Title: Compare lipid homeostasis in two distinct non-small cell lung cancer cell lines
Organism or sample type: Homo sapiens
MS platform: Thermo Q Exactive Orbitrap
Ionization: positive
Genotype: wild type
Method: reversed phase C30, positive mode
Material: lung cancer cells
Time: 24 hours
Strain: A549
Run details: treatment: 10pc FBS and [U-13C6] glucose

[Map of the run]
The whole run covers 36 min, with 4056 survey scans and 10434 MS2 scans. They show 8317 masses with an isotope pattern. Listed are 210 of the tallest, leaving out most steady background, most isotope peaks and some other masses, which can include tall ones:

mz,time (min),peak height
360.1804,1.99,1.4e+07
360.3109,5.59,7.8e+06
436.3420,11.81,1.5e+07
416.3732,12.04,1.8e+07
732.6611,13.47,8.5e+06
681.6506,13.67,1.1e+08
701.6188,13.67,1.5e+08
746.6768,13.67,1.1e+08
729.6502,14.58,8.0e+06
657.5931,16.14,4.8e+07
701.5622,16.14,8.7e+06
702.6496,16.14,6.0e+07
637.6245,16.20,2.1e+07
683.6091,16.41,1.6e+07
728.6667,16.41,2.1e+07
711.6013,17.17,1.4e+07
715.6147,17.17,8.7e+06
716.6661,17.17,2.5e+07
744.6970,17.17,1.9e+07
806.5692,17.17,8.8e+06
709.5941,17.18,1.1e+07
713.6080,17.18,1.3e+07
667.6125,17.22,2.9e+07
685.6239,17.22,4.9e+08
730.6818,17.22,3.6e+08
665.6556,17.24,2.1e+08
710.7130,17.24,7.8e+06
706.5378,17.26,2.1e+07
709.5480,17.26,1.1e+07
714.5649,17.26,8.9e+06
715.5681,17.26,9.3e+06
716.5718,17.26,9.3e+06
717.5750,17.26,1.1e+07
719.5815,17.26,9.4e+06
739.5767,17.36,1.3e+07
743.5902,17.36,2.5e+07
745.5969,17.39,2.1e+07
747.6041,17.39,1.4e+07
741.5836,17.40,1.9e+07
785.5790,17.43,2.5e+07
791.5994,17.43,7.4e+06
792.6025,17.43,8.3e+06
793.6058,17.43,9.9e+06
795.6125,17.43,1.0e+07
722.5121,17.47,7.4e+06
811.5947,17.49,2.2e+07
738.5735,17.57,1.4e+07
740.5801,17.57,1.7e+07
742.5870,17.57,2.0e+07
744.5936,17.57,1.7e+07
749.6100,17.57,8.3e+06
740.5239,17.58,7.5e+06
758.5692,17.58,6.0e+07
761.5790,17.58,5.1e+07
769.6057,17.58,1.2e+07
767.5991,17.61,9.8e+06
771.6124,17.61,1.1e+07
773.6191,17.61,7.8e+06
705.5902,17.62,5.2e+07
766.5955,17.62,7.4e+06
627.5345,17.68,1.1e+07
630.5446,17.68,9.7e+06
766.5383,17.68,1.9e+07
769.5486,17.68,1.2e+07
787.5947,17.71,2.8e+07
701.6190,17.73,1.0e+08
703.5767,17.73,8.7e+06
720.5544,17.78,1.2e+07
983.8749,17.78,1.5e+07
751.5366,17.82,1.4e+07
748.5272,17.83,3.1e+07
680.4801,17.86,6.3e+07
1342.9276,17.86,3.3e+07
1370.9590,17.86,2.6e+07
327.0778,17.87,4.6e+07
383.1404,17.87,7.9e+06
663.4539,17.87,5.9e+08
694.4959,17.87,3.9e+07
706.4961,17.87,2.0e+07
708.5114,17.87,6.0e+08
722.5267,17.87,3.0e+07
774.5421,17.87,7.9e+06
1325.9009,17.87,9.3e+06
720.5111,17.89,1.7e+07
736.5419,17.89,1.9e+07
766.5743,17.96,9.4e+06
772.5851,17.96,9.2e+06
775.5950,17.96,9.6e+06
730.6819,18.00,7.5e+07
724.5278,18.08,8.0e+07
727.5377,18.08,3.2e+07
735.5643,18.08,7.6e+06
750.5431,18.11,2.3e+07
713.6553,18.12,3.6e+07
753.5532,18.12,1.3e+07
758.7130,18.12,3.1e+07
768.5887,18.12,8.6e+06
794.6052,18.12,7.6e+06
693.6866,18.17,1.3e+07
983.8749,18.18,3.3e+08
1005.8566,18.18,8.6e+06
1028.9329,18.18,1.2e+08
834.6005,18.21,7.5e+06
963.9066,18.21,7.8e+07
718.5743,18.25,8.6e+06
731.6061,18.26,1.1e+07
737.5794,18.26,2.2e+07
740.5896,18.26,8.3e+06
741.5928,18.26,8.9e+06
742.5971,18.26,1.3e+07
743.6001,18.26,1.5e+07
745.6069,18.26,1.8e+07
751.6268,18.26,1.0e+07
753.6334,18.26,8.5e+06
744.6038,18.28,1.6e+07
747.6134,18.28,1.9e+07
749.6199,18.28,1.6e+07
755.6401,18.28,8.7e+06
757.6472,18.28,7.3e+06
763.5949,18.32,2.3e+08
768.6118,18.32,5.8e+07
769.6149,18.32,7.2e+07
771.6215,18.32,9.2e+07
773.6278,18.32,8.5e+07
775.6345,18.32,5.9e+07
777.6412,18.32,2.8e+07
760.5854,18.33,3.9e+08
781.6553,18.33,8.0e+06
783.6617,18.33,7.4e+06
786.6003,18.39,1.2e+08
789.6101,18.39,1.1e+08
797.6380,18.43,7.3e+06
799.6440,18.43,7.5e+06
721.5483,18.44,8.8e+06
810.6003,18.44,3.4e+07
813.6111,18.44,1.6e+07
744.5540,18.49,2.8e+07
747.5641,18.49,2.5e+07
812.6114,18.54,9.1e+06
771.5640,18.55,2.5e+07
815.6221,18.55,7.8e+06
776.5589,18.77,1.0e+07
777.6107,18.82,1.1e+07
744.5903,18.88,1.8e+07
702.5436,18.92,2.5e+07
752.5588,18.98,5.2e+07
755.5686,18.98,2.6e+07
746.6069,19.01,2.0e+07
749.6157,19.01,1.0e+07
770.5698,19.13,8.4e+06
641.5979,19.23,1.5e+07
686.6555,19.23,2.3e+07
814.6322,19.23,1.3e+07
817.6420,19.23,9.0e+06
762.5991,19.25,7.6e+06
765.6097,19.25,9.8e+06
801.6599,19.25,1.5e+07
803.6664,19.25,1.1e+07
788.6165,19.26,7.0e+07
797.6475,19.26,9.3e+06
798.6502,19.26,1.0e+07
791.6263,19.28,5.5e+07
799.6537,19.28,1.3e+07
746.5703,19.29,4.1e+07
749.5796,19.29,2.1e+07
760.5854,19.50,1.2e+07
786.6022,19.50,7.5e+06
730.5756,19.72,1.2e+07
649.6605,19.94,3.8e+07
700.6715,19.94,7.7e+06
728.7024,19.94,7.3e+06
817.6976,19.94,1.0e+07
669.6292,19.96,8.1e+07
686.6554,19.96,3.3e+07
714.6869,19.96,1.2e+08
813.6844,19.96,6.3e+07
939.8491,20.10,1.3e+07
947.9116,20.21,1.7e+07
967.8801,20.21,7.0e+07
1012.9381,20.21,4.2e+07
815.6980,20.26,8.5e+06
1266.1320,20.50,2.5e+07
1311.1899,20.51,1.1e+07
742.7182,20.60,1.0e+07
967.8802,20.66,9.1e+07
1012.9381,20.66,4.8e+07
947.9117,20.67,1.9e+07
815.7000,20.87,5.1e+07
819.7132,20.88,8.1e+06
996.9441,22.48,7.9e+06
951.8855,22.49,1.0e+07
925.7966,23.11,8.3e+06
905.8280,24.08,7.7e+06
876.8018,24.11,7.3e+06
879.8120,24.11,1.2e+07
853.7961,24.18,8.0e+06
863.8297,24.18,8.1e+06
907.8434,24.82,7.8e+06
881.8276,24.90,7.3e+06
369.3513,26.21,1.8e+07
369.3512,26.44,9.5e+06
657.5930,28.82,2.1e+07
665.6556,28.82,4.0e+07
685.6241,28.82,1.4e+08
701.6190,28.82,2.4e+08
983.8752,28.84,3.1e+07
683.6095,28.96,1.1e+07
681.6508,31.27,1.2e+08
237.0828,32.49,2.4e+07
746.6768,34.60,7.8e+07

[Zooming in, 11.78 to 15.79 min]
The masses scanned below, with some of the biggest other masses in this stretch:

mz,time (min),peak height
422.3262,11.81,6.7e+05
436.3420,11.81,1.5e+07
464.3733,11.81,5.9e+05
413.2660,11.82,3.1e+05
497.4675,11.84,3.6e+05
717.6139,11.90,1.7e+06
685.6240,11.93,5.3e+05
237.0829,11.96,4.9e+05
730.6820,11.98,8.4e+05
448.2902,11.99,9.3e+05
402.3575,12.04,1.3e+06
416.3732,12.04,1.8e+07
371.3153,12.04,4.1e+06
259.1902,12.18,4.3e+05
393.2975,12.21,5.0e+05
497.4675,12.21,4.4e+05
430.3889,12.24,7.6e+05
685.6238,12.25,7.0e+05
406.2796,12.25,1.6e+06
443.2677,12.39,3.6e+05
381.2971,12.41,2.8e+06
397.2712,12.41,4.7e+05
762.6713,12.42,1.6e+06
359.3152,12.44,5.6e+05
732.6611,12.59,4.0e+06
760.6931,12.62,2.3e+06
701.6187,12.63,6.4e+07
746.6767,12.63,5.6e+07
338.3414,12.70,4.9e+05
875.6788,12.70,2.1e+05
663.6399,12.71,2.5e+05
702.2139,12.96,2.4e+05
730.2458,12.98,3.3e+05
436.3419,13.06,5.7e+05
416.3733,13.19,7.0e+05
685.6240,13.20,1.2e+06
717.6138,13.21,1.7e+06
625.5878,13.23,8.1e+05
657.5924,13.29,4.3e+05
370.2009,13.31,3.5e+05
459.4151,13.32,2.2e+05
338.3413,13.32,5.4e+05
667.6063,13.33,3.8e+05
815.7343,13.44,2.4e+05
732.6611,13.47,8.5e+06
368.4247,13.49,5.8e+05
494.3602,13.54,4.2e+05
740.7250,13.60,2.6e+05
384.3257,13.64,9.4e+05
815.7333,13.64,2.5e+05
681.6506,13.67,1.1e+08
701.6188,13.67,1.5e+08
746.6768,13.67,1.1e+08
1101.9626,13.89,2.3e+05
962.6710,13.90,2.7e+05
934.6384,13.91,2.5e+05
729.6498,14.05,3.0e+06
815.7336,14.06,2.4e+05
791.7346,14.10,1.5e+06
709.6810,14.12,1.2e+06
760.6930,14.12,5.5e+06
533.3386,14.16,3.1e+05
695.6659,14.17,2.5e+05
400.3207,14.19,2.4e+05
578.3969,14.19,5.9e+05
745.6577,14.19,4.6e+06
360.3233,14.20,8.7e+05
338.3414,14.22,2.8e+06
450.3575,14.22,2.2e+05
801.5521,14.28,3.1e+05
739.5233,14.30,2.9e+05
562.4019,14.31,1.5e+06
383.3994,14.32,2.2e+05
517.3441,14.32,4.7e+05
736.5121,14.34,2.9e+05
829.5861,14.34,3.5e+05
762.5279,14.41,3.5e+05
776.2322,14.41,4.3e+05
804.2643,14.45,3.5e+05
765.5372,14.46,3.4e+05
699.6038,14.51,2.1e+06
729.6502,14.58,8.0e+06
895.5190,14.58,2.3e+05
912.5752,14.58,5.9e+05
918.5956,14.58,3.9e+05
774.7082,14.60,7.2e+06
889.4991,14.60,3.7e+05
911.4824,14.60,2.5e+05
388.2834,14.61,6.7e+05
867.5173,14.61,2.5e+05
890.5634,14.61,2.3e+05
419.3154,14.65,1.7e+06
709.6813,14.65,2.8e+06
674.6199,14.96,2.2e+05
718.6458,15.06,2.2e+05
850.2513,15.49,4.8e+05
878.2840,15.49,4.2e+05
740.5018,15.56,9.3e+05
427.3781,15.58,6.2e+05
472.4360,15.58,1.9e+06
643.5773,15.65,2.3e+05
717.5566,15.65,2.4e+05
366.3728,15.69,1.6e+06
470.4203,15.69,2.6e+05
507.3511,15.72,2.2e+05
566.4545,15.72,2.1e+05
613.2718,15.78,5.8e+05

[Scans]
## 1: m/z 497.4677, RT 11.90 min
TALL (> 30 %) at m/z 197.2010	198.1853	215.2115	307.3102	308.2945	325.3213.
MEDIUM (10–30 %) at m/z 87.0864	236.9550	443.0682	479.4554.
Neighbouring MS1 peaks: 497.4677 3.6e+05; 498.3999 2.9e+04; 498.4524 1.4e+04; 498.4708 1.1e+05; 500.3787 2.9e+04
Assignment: Likely formula C30H60N2O3 ([M+H]+, ion C30H61N2O3+). Confidence 0.96. Class: Fatty Acyls.
Candidates for C30H60N2O3 [M+H]+, with the chance of each:
0.48 N-[2-(decanoylamino)ethyl]-12-hydroxyoctadecanamide, CCCCCCCCCC(=O)NCCNC(=O)CCCCCCCCCCC(O)CCCCCC
0.52 not listed

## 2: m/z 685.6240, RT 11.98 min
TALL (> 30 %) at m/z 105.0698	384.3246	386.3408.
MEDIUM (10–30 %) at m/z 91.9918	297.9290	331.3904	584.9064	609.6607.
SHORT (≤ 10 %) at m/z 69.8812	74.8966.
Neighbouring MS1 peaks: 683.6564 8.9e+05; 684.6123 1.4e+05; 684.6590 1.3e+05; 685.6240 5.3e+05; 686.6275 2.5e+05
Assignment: Likely formula C44H80N2O3 ([M+H]+, ion C44H81N2O3+). Confidence 0.78. Class: Fatty Acyls. A better scan would help confirm this.
Candidates for C44H80N2O3 [M+H]+, with the chance of each:
0.22 CCCCCCCCCCCCCCCCCC(=O)NCc1cccc(CNC(=O)CCCCCCCCCCC(O)CCCCCC)c1
0.78 not listed

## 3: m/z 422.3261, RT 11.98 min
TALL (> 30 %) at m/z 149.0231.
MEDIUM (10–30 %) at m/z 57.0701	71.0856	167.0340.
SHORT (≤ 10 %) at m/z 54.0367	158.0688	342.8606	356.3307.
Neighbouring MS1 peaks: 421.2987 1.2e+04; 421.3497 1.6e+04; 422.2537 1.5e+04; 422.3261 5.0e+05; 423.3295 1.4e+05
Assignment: Likely formula C25H40O4 ([M+NH4]+, ion C25H44NO4+). Confidence 0.94. Class: Benzene and substituted derivatives.

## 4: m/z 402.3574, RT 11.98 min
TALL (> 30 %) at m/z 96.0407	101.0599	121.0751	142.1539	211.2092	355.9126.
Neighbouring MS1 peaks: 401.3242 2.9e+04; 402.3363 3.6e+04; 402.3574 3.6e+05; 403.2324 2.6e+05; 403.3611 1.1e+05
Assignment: Ion formula C23H48NO4+; adduct and structure open. A better scan would help confirm this. Some main peaks are unassigned, so the spectrum may be mixed.

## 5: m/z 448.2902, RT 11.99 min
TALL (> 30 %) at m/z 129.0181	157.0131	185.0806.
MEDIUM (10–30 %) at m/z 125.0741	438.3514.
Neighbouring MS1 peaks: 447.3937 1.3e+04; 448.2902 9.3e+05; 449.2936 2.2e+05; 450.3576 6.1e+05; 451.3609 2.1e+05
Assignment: Tentative composition C22H42NO8+. A better scan would help confirm this. Confidence 0.80.
Candidates for C22H38O8 [M+NH4]+, with the chance of each:
0.09 2-(2-acetyloxy-2-oxoethyl)-2-tetradecoxybutanedioic acid, CCCCCCCCCCCCCCOC(CC(=O)O)(CC(=O)OC(C)=O)C(=O)O
0.05 2-(2-hexadecanoyloxy-2-oxoethyl)-2-hydroxybutanedioic acid, CCCCCCCCCCCCCCCC(=O)OC(=O)CC(O)(CC(=O)O)C(=O)O
0.03 2-hexadecanoyloxypropane-1,2,3-tricarboxylic acid, CCCCCCCCCCCCCCCC(=O)OC(CC(=O)O)(CC(=O)O)C(=O)O
0.83 not listed

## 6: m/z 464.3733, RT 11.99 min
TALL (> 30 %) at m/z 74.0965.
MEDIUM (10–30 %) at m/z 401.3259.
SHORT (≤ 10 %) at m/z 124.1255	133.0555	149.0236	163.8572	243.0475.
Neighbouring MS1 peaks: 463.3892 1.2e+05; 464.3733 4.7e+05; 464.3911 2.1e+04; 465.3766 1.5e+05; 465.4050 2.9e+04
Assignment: Tentative composition C28H50NO4+. Confidence 0.74.

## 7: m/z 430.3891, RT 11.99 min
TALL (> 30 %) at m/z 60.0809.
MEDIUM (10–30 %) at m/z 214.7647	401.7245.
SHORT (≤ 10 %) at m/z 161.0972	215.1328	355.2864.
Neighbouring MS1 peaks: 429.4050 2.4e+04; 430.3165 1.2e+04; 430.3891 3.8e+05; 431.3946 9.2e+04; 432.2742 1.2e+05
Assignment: Tentative composition C25H52NO4+. Confidence 0.68.

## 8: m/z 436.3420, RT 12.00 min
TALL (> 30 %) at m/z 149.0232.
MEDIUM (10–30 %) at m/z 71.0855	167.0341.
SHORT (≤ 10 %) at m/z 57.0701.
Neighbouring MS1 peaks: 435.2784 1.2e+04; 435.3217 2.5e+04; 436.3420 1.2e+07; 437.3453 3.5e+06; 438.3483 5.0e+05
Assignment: Likely formula C26H42O4 ([M+NH4]+, ion C26H46NO4+). Confidence 0.93. Class: Benzene and substituted derivatives.
Candidates for C26H42O4 [M+NH4]+, with the chance of each:
0.11 Dinonyl phthalate, CCCCCCCCCOC(=O)c1ccccc1C(=O)OCCCCCCCCC
0.05 Octyl decyl phthalate, CCCCCCCCCCOC(=O)c1ccccc1C(=O)OCCCCCCCC
0.04 1-O-heptyl 2-O-undecyl benzene-1,2-dicarboxylate, CCCCCCCCCCCOC(=O)c1ccccc1C(=O)OCCCCCCC
0.03 bis(2-ethylheptyl) benzene-1,2-dicarboxylate, CCCCCC(CC)COC(=O)c1ccccc1C(=O)OCC(CC)CCCCC
0.77 not listed

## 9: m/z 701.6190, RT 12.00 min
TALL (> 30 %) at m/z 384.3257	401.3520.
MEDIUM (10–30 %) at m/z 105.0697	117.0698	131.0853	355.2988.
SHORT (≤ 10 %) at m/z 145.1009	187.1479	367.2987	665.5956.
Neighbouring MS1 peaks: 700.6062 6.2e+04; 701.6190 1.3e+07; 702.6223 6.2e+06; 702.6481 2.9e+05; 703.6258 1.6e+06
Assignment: Tentatively CCCCCCC(O)CCCCCCCCCCC(=O)NCc1cccc(CNC(=O)CCCCCCCCCCC(O)CCCCCC)c1 or a related isomer (C44H80N2O4, [M+H]+). Confidence 0.54. Class: Fatty Acyls.

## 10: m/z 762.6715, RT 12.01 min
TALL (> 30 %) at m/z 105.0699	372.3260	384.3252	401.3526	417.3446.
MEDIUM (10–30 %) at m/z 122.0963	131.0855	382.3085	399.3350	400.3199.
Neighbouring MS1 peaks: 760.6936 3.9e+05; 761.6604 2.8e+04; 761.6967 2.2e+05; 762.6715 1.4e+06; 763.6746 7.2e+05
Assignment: By mass alone: 131.0855 C10H11+, 122.0963 C8H12N+, 105.0699 C8H9+.

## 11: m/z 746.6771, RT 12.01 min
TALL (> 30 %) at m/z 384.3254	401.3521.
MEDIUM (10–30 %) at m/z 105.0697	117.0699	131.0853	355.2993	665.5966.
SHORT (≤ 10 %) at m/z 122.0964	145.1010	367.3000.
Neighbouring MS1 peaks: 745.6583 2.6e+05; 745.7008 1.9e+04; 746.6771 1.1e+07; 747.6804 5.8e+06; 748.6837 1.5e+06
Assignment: By mass alone: 145.1010 C11H13+, 131.0853 C10H11+, 117.0699 C9H9+, 105.0697 C8H9+. Ranked ion formulas (unconfirmed): C46H88N3O4+, score 0.27.

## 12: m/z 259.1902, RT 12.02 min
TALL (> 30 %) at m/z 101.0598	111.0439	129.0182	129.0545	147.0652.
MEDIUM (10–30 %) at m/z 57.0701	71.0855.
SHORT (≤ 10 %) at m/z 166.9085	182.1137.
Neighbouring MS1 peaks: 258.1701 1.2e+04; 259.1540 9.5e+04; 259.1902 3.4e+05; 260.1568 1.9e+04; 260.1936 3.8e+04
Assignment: Likely Mono(2-ethylhexyl) adipate, CCCCC(CC)COC(=O)CCCCC(=O)O or a close isomer (C14H26O4, [M+H]+). Confidence 0.81. Class: Fatty Acyls.
Candidates for C14H26O4 [M+H]+, with the chance of each:
0.39 Mono(2-ethylhexyl) adipate, CCCCC(CC)COC(=O)CCCCC(=O)O
0.04 Diisobutyl adipate, CC(C)COC(=O)CCCCC(=O)OCC(C)C
0.57 not listed

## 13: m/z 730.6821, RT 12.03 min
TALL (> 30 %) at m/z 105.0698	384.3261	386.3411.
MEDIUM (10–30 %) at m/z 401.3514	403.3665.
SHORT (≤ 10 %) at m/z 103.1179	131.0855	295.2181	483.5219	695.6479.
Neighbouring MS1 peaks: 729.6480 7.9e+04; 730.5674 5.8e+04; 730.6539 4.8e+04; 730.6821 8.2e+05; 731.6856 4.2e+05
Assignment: By mass alone: 131.0855 C10H11+, 105.0698 C8H9+. Ranked ion formulas (unconfirmed): C44H93NO4P+, score 0.33; C46H88N3O3+, score 0.21.

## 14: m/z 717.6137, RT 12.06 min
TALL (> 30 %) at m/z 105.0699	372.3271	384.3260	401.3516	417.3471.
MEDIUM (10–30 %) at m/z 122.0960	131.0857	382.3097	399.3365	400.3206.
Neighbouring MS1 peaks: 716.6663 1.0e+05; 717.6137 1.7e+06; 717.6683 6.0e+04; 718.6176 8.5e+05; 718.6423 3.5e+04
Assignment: By mass alone: 131.0857 C10H11+, 122.0960 C8H12N+, 105.0699 C8H9+. Ranked ion formulas (unconfirmed): C44H81N2O5+, score 0.44.

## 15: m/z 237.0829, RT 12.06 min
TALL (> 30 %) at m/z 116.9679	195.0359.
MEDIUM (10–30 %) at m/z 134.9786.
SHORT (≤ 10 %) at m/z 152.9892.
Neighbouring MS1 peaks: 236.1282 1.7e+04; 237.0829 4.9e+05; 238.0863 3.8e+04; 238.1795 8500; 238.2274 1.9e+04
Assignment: Likely inorganic or metal-containing ion. Confidence 0.93.

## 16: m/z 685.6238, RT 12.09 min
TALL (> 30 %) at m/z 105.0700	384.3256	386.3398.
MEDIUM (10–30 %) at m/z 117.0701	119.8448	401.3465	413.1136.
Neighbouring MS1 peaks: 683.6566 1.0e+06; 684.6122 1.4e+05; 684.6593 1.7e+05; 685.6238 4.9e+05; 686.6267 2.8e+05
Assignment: Likely formula C44H80N2O3 ([M+H]+, ion C44H81N2O3+). Confidence 0.78. Class: Fatty Acyls. A better scan would help confirm this.
Candidates for C44H80N2O3 [M+H]+, with the chance of each:
0.22 CCCCCCCCCCCCCCCCCC(=O)NCc1cccc(CNC(=O)CCCCCCCCCCC(O)CCCCCC)c1
0.78 not listed

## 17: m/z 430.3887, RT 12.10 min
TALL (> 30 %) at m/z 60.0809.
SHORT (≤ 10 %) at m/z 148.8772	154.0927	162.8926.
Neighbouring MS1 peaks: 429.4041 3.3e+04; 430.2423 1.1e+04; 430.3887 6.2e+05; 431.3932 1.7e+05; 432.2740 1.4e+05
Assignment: Tentative composition C25H52NO4+. Confidence 0.90.

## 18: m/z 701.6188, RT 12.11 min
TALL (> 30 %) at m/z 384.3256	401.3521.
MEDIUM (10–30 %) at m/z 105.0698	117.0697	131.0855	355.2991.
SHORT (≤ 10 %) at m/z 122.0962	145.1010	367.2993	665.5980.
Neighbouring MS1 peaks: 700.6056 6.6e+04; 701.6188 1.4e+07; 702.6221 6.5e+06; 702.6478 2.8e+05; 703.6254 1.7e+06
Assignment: Tentatively CCCCCCC(O)CCCCCCCCCCC(=O)NCc1cccc(CNC(=O)CCCCCCCCCCC(O)CCCCCC)c1 or a related isomer (C44H80N2O4, [M+H]+). Confidence 0.54. Class: Fatty Acyls.

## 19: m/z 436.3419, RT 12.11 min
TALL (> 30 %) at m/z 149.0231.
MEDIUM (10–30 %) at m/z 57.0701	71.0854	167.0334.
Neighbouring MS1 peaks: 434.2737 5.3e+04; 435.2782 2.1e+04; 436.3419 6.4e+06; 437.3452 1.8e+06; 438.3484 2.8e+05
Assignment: Likely formula C26H42O4 ([M+NH4]+, ion C26H46NO4+). Confidence 0.93. Class: Benzene and substituted derivatives.
Candidates for C26H42O4 [M+NH4]+, with the chance of each:
0.11 Dinonyl phthalate, CCCCCCCCCOC(=O)c1ccccc1C(=O)OCCCCCCCCC
0.05 Octyl decyl phthalate, CCCCCCCCCCOC(=O)c1ccccc1C(=O)OCCCCCCCC
0.04 1-O-heptyl 2-O-undecyl benzene-1,2-dicarboxylate, CCCCCCCCCCCOC(=O)c1ccccc1C(=O)OCCCCCCC
0.03 bis(2-ethylheptyl) benzene-1,2-dicarboxylate, CCCCCC(CC)COC(=O)c1ccccc1C(=O)OCC(CC)CCCCC
0.77 not listed

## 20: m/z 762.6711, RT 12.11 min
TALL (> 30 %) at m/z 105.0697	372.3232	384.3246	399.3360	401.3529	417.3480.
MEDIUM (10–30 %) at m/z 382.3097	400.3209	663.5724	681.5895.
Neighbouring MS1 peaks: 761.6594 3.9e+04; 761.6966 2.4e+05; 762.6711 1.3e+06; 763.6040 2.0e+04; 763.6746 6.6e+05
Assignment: By mass alone: 105.0697 C8H9+.

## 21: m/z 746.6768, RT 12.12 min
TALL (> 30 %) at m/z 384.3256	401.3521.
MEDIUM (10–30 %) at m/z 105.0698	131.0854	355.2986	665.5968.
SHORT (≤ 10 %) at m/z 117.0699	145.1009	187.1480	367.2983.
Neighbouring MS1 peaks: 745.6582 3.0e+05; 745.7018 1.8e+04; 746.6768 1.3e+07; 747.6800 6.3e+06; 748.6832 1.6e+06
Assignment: By mass alone: 145.1009 C11H13+, 131.0854 C10H11+, 117.0699 C9H9+, 105.0698 C8H9+. Ranked ion formulas (unconfirmed): C46H88N3O4+, score 0.21.

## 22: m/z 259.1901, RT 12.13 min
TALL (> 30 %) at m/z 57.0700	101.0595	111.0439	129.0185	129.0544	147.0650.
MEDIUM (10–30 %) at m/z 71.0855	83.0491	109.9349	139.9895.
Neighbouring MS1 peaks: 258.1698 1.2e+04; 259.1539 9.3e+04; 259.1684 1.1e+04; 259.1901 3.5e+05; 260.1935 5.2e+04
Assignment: Likely Mono(2-ethylhexyl) adipate, CCCCC(CC)COC(=O)CCCCC(=O)O or a close isomer (C14H26O4, [M+H]+). Confidence 0.81. Class: Fatty Acyls.
Candidates for C14H26O4 [M+H]+, with the chance of each:
0.39 Mono(2-ethylhexyl) adipate, CCCCC(CC)COC(=O)CCCCC(=O)O
0.04 Diisobutyl adipate, CC(C)COC(=O)CCCCC(=O)OCC(C)C
0.57 not listed

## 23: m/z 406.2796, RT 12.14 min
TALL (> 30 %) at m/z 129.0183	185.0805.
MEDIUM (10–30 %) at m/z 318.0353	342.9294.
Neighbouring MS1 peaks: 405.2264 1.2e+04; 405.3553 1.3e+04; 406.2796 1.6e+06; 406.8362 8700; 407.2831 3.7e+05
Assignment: Likely formula C20H36O7 ([M+NH4]+, ion C20H40NO7+). Confidence 0.93. Class: Carboxylic acids and derivatives. A better scan would help confirm this.
Candidates for C20H36O7 [M+NH4]+, with the chance of each:
0.25 CCCCCCOC(=O)C(O)(CC(=O)OCCCC)CC(=O)OCCCC
0.13 CCCCCCOC(=O)CC(O)(CC(=O)OCCCC)C(=O)OCCCC (in silico)
0.03 tributyl 2-ethoxypropane-1,2,3-tricarboxylate, CCCCOC(=O)CC(CC(=O)OCCCC)(OCC)C(=O)OCCCC
0.59 not listed

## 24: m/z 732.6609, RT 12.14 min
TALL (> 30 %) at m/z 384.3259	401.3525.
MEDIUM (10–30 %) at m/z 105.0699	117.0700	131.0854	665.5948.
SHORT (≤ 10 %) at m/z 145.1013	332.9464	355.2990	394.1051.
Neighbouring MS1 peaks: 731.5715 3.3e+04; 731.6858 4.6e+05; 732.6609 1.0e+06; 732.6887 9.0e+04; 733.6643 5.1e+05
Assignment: By mass alone: 145.1013 C11H13+, 131.0854 C10H11+, 117.0700 C9H9+, 105.0699 C8H9+. Ranked ion formulas (unconfirmed): C45H86N3O4+, score 0.21.

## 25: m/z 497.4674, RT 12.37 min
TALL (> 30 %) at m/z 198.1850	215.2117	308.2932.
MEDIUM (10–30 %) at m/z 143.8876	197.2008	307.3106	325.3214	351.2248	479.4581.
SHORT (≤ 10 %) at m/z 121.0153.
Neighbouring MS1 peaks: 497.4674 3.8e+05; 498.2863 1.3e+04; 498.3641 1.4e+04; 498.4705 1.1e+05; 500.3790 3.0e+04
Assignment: Likely formula C30H60N2O3 ([M+H]+, ion C30H61N2O3+). Confidence 0.98. Class: Fatty Acyls.
Candidates for C30H60N2O3 [M+H]+, with the chance of each:
0.48 N-[2-(decanoylamino)ethyl]-12-hydroxyoctadecanamide, CCCCCCCCCC(=O)NCCNC(=O)CCCCCCCCCCC(O)CCCCCC
0.52 not listed

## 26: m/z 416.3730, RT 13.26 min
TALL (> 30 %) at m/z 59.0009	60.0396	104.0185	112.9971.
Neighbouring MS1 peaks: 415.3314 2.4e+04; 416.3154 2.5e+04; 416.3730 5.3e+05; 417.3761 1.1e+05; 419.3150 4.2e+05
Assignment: Tentative composition C24H50NO4+. Some main peaks are unassigned, so the spectrum may be mixed.

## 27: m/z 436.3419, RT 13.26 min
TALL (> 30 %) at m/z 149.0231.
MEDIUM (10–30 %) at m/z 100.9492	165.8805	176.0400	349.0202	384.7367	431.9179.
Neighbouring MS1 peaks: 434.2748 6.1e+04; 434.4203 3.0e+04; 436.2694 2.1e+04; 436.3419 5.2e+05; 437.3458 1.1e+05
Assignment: Tentative composition C26H46NO4+. Confidence 0.71. Class: Benzene and substituted derivatives.

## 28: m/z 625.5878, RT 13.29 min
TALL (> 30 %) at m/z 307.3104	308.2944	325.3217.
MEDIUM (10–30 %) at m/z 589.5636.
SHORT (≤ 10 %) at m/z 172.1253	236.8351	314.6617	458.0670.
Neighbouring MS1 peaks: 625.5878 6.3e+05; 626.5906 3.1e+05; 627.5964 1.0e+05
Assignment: Tentatively CCCCCCC(O)CCCCCCCCCCC(=O)NCCNC(=O)CCCCCCCCCCC(O)CCCCCC or a related isomer (C38H76N2O4, [M+H]+). Confidence 0.55. Class: Fatty Acyls.

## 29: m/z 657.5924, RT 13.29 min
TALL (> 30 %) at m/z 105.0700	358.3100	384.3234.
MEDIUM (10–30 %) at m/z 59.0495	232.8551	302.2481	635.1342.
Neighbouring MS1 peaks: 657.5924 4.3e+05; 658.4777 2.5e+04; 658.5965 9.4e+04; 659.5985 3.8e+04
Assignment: By mass alone: 105.0700 C8H9+, 59.0495 C3H7O+.

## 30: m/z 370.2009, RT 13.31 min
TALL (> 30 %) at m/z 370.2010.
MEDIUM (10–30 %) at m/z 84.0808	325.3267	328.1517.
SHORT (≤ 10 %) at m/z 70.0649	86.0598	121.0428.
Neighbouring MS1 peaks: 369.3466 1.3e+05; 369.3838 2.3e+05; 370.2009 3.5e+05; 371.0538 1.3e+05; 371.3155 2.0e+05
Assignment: Tentative composition C22H28NO4+. A better scan would help confirm this.

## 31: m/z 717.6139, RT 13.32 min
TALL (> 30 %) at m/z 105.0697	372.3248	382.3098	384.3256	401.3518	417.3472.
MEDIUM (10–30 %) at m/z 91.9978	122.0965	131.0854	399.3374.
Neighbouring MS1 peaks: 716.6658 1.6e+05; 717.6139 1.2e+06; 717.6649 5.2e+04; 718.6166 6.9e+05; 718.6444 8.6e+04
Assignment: By mass alone: 131.0854 C10H11+, 122.0965 C8H12N+, 105.0697 C8H9+. Ranked ion formulas (unconfirmed): C44H81N2O5+, score 0.32.

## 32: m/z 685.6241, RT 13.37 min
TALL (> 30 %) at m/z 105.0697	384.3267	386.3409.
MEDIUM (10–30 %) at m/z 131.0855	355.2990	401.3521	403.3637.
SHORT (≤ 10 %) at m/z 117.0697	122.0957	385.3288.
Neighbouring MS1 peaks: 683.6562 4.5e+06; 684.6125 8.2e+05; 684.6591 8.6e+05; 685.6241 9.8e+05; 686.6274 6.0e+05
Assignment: Likely formula C44H80N2O3 ([M+H]+, ion C44H81N2O3+). Confidence 0.81. Class: Fatty Acyls.

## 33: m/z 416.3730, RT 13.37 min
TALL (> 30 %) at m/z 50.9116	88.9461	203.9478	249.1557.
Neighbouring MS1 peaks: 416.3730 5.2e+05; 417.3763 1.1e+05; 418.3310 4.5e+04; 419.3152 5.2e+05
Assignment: Tentative composition C24H50NO4+. Some main peaks are unassigned, so the spectrum may be mixed.

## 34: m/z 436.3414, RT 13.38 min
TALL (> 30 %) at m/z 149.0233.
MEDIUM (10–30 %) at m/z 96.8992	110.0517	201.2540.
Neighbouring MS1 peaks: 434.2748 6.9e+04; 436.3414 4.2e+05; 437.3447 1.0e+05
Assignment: Tentative composition C26H46NO4+. Confidence 0.68. Class: Benzene and substituted derivatives.

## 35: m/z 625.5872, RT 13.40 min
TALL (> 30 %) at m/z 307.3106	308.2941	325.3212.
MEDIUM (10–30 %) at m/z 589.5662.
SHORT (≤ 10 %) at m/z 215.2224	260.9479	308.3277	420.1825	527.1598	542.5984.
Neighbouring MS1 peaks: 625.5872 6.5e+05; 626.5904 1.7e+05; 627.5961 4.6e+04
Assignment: Neutral losses: 2 H2O to 589.5662. Tentatively CCCCCCC(O)CCCCCCCCCCC(=O)NCCNC(=O)CCCCCCCCCCC(O)CCCCCC or a related isomer (C38H76N2O4, [M+H]+). Confidence 0.53. Class: Fatty Acyls.

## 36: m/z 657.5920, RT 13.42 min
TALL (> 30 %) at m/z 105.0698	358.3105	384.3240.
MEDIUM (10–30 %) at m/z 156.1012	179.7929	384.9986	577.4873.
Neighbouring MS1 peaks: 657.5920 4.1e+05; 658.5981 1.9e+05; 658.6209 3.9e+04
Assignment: By mass alone: 105.0698 C8H9+. Ranked ion formulas (unconfirmed): C42H77N2O3+, score 0.68. Top candidate: [M+H]+ of C42H76N2O3.

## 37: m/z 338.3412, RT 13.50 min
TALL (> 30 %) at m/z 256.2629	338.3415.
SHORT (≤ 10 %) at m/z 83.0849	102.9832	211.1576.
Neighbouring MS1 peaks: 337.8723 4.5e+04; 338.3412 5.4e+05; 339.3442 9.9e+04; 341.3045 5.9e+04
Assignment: Likely formula C22H43NO ([M+H]+, ion C22H44NO+). Confidence 0.75.
Candidates for C22H43NO [M+H]+, with the chance of each:
0.35 N-cyclohexylhexadecanamide, CCCCCCCCCCCCCCCC(=O)NC1CCCCC1
0.65 not listed

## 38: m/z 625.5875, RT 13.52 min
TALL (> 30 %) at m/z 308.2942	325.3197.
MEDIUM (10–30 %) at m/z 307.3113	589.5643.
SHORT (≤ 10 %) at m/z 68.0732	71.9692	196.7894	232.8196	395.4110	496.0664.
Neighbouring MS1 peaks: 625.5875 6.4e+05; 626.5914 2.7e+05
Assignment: Neutral losses: 2 H2O to 589.5643. Tentatively CCCCCCC(O)CCCCCCCCCCC(=O)NCCNC(=O)CCCCCCCCCCC(O)CCCCCC or a related isomer (C38H76N2O4, [M+H]+). Confidence 0.54. Class: Fatty Acyls.

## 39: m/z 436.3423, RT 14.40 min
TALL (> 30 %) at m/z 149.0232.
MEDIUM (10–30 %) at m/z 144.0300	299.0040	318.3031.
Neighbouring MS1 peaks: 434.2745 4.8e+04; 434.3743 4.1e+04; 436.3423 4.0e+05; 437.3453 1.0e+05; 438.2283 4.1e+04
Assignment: Tentative composition C26H46NO4+. Confidence 0.68. Class: Benzene and substituted derivatives.

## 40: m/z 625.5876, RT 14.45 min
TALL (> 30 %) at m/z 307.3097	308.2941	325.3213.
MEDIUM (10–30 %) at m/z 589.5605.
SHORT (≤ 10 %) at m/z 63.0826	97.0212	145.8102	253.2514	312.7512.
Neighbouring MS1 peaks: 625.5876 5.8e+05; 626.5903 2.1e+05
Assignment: Tentatively CCCCCCC(O)CCCCCCCCCCC(=O)NCCNC(=O)CCCCCCCCCCC(O)CCCCCC or a related isomer (C38H76N2O4, [M+H]+). Confidence 0.54. Class: Fatty Acyls.

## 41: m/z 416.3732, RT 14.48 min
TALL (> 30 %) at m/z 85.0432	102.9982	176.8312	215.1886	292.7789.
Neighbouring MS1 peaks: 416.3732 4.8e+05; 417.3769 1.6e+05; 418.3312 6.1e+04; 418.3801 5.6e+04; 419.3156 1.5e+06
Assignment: Tentative composition C24H50NO4+. Some main peaks are unassigned, so the spectrum may be mixed.

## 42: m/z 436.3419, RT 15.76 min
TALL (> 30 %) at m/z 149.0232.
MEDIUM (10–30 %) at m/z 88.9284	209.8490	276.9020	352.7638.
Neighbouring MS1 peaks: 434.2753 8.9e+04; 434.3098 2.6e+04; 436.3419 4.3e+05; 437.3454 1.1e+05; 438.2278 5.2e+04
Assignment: Tentative composition C26H46NO4+. Confidence 0.88. Class: Benzene and substituted derivatives.

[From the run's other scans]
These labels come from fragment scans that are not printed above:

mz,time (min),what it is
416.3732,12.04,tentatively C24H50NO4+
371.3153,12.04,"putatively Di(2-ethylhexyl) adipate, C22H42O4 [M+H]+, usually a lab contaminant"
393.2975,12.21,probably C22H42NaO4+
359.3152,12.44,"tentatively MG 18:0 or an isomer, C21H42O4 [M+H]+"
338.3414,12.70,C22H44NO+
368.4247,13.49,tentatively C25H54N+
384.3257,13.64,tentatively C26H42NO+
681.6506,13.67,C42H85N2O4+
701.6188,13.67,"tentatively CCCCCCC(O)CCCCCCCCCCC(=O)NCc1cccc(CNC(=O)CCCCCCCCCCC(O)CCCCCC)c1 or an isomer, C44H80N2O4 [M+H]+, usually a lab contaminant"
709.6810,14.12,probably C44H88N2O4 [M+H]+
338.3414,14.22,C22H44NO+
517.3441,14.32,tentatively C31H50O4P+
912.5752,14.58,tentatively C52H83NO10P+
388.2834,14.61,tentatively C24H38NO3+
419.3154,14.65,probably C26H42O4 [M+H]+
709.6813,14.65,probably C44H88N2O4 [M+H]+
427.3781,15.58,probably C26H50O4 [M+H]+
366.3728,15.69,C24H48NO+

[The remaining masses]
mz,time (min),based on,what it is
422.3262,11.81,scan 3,probably C25H40O4 [M+NH4]+
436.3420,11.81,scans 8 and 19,probably C26H42O4 [M+NH4]+
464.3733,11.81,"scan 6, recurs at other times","tentatively C28H50NO4+ (perhaps background, or a peak's tail)"
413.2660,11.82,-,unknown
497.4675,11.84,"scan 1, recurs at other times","probably C30H60N2O3 [M+H]+ (perhaps background, or a peak's tail)"
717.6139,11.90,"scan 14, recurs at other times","unknown (perhaps background, or a peak's tail)"
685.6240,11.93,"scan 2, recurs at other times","probably C44H80N2O3 [M+H]+ (perhaps background, or a peak's tail)"
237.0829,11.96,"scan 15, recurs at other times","probably an inorganic or metal-containing ion (perhaps background, or a peak's tail)"
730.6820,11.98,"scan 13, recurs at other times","unknown (perhaps background, or a peak's tail)"
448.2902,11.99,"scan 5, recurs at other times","tentatively C22H42NO8+ (perhaps background, or a peak's tail)"
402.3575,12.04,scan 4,probably C23H48NO4+ (the spectrum may be mixed)
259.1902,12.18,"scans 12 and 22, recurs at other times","likely Mono(2-ethylhexyl) adipate or an isomer, C14H26O4 [M+H]+, usually a lab contaminant (perhaps background, or a peak's tail)"
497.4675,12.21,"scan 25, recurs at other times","probably C30H60N2O3 [M+H]+ (perhaps background, or a peak's tail)"
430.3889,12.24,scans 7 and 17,tentatively C25H52NO4+
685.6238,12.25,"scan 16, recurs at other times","probably C44H80N2O3 [M+H]+ (perhaps background, or a peak's tail)"
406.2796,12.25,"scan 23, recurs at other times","probably C20H36O7 [M+NH4]+ (perhaps background, or a peak's tail)"
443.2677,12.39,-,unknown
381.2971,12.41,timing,probably [M+Na]+ of the molecule that gives 359.3152 (tentatively MG 18:0 or an isomer)
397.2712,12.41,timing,probably [M+K]+ of the molecule that gives 359.3152 (tentatively MG 18:0 or an isomer)
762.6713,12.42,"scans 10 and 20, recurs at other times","unknown (perhaps background, or a peak's tail)"
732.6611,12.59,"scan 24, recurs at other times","unknown (perhaps background, or a peak's tail)"
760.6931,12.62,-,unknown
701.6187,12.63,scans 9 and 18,"tentatively CCCCCCC(O)CCCCCCCCCCC(=O)NCc1cccc(CNC(=O)CCCCCCCCCCC(O)CCCCCC)c1 or an isomer, C44H80N2O4 [M+H]+, usually a lab contaminant"
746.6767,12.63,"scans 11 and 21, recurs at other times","unknown (perhaps background, or a peak's tail)"
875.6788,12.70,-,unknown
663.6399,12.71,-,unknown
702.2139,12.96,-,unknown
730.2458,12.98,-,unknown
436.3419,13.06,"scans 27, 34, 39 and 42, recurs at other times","tentatively C26H46NO4+ (perhaps background, or a peak's tail)"
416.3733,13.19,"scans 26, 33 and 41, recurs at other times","tentatively C24H50NO4+ (the spectrum may be mixed) (perhaps background, or a peak's tail)"
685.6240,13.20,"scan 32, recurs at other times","probably C44H80N2O3 [M+H]+ (perhaps background, or a peak's tail)"
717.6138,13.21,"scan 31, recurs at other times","unknown (perhaps background, or a peak's tail)"
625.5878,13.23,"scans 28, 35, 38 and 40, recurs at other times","tentatively CCCCCCC(O)CCCCCCCCCCC(=O)NCCNC(=O)CCCCCCCCCCC(O)CCCCCC or an isomer, C38H76N2O4 [M+H]+, usually a lab contaminant (perhaps background, or a peak's tail)"
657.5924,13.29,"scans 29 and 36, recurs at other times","unknown (perhaps background, or a peak's tail)"
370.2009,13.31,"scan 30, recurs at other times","tentatively C22H28NO4+ (perhaps background, or a peak's tail)"
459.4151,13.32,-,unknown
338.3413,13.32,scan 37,probably C22H43NO [M+H]+
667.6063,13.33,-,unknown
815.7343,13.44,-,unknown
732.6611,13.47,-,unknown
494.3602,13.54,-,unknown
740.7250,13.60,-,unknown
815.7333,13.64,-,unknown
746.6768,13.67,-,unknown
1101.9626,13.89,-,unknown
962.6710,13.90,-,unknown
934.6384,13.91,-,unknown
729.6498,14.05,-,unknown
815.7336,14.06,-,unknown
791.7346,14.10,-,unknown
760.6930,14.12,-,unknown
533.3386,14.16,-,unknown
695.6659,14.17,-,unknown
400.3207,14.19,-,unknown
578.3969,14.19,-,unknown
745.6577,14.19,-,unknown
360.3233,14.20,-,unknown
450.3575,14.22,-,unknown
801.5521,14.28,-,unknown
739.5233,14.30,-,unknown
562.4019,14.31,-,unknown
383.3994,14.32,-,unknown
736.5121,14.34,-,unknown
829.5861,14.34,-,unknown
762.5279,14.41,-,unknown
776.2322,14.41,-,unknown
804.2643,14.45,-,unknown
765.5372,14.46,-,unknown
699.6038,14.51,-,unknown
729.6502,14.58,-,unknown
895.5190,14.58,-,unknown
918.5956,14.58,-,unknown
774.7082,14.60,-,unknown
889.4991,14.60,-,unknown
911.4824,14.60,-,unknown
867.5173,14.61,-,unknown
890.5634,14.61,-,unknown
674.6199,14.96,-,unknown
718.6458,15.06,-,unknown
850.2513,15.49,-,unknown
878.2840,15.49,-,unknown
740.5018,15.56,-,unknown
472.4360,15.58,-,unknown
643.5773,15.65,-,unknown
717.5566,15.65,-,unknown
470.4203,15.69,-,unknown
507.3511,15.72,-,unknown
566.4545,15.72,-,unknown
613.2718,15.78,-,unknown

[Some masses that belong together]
- At 12.44 min, 3 masses probably come from one molecule, tentatively MG 18:0 or an isomer (C21H42O4): 359.3152 [M+H]+, 381.2971 [M+Na]+ and 397.2712 [M+K]+.